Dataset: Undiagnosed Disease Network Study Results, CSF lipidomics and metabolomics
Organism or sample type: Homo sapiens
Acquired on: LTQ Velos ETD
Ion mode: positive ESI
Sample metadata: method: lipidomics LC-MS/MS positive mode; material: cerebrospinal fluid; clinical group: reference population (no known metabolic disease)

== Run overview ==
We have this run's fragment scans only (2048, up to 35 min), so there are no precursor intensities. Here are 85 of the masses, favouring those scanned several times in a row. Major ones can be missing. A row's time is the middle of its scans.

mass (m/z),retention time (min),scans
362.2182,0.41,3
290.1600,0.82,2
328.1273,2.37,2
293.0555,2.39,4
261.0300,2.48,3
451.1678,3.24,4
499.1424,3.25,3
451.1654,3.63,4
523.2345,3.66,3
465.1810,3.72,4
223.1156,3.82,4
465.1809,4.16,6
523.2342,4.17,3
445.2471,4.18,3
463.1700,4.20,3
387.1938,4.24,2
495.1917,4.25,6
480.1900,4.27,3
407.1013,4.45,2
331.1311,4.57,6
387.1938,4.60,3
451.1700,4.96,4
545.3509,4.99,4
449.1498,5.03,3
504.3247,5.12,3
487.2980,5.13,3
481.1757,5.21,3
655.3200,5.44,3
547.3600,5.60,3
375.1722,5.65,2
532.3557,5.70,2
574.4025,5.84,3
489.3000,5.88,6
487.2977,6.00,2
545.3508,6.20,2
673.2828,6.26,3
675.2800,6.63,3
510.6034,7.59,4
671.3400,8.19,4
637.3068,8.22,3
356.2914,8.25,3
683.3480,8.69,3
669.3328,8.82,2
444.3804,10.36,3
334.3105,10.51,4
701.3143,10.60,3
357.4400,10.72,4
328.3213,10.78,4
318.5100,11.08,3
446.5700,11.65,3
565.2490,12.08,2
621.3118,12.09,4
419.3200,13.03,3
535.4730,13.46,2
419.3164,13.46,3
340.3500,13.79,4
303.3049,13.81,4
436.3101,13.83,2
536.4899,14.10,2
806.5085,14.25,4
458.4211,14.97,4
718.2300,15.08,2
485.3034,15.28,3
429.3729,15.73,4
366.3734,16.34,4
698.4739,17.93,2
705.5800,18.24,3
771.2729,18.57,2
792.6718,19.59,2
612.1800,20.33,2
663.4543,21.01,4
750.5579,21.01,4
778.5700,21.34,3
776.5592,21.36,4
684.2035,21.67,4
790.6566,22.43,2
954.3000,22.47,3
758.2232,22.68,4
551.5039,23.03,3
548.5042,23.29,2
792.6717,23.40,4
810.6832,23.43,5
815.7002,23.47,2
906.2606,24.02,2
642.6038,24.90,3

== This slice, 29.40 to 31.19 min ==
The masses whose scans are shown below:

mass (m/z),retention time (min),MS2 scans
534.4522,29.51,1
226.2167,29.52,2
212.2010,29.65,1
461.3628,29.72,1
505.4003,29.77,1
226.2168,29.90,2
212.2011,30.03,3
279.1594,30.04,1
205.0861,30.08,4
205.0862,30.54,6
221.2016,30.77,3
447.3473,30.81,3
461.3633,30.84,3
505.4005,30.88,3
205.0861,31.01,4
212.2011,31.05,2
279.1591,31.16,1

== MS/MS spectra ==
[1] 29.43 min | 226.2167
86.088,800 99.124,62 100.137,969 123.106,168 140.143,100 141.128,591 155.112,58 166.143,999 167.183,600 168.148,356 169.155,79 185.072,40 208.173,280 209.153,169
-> Tentative composition C14H28NO+. A better scan would help confirm this. Much of the strong signal is not assigned to this ion.

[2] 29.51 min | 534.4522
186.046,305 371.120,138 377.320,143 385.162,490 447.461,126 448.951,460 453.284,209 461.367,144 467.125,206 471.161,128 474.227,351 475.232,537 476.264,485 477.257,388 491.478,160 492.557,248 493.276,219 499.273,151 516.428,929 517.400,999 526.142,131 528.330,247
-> Tentative composition C33H60NO4+. A better scan would help confirm this.

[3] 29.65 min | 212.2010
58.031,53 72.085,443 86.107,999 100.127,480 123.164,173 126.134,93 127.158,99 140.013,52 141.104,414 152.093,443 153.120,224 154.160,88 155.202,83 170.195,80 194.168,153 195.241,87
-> Tentative composition C13H26NO+. A better scan would help confirm this. Much of the strong signal is not assigned to this ion.

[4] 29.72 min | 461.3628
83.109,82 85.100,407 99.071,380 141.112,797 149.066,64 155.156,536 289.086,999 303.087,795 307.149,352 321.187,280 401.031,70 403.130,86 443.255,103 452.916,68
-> Tentative composition C29H49O4+. A better scan would help confirm this. Much of the strong signal is not assigned to this ion.

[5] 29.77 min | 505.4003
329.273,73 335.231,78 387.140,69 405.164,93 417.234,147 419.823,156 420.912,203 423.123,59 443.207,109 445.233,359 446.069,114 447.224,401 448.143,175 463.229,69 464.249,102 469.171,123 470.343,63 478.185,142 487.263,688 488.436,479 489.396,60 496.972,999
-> Tentative composition C30H53N2O4+. A better scan would help confirm this.

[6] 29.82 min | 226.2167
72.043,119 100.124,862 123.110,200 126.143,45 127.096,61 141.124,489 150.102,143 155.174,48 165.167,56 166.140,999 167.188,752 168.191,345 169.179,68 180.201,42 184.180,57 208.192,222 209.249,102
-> Tentative composition C14H28NO+. A better scan would help confirm this. Much of the strong signal is not assigned to this ion.

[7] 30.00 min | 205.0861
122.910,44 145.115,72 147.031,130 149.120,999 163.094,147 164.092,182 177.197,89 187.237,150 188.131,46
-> Tentative composition C12H13O3+. A better scan would help confirm this. Much of the strong signal is not assigned to this ion.

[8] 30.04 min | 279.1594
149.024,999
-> Likely formula C16H22O4 ([M+H]+, ion C16H23O4+).
Structure candidates for C16H22O4 [M+H]+, most likely first:
0.30 Dibutyl phthalate, CCCCOC(=O)c1ccccc1C(=O)OCCCC
0.05 Diisobutyl phthalate, CC(C)COC(=O)c1ccccc1C(=O)OCC(C)C
0.05 Octyl hydrogen phthalate, CCCCCCCCOC(=O)c1ccccc1C(=O)O
0.60 not listed
Annotated peaks:
149.024 = C8H5O3+ (C8H18O lost)

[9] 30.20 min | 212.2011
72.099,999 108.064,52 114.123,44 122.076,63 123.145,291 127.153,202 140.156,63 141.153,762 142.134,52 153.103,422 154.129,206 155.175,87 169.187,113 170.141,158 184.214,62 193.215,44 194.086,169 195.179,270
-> Tentative composition C13H26NO+. Much of the strong signal is not assigned to this ion.

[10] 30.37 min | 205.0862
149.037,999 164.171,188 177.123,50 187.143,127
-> Composition C12H13O3+; not identified further. A better scan would help confirm this. Much of the strong signal is not assigned to this ion.

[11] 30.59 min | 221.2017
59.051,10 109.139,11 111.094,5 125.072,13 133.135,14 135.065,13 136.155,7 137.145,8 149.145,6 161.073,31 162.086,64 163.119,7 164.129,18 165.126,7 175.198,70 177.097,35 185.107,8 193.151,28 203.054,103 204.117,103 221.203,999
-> No confident match or formula.

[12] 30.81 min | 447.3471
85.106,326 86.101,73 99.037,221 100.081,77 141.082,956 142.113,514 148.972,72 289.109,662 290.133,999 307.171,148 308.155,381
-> Tentative composition C28H47O4+. A better scan would help confirm this. Much of the strong signal is not assigned to this ion.

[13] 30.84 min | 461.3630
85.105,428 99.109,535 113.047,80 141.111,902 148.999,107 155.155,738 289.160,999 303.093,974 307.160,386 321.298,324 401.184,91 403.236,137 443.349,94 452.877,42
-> Tentative composition C29H49O4+. Another ion of the same compound would help confirm this. Much of the strong signal is not assigned to this ion.

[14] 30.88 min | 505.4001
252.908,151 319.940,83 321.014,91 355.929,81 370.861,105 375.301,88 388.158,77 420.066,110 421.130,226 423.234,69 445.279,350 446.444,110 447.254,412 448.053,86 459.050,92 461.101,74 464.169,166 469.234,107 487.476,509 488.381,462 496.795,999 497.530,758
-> Tentative composition C30H53N2O4+. A better scan would help confirm this. Much of the strong signal is not assigned to this ion.

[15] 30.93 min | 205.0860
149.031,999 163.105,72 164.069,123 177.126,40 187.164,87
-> Tentative composition C12H13O3+. A better scan would help confirm this. Much of the strong signal is not assigned to this ion.

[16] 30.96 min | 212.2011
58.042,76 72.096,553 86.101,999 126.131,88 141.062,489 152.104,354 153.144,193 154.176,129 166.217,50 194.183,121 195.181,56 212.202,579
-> Tentative composition C13H26NO+. A better scan would help confirm this. Much of the strong signal is not assigned to this ion.

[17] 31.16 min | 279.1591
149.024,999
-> Likely formula C16H22O4 ([M+H]+, ion C16H23O4+).
Annotated peaks:
149.024 = C8H5O3+ (C8H18O lost)

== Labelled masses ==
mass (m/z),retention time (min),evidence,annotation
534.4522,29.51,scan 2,tentatively C33H60NO4+
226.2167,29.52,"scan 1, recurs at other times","tentatively C14H28NO+ (the spectrum may be mixed) (perhaps background, or a peak's tail)"
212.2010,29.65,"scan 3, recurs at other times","tentatively C13H26NO+ (the spectrum may be mixed) (perhaps background, or a peak's tail)"
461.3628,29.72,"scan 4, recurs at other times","tentatively C29H49O4+ (the spectrum may be mixed) (perhaps background, or a peak's tail)"
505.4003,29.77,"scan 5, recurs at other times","tentatively C30H53N2O4+ (perhaps background, or a peak's tail)"
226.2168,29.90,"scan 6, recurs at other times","tentatively C14H28NO+ (the spectrum may be mixed) (perhaps background, or a peak's tail)"
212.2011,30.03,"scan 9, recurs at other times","tentatively C13H26NO+ (the spectrum may be mixed) (perhaps background, or a peak's tail)"
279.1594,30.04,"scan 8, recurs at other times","probably C16H22O4 [M+H]+ (perhaps background, or a peak's tail)"
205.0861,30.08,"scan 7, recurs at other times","tentatively C12H13O3+ (the spectrum may be mixed) (perhaps background, or a peak's tail)"
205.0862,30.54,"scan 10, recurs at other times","probably C12H13O3+ (the spectrum may be mixed) (perhaps background, or a peak's tail)"
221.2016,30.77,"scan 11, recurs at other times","unlabelled (perhaps background, or a peak's tail)"
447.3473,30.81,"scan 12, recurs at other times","tentatively C28H47O4+ (the spectrum may be mixed) (perhaps background, or a peak's tail)"
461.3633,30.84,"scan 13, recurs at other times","tentatively C29H49O4+ (the spectrum may be mixed) (perhaps background, or a peak's tail)"
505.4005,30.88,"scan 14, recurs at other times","tentatively C30H53N2O4+ (the spectrum may be mixed) (perhaps background, or a peak's tail)"
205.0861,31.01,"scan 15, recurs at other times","tentatively C12H13O3+ (the spectrum may be mixed) (perhaps background, or a peak's tail)"
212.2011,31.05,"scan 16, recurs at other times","tentatively C13H26NO+ (the spectrum may be mixed) (perhaps background, or a peak's tail)"
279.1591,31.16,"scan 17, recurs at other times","probably C16H22O4 [M+H]+ (perhaps background, or a peak's tail)"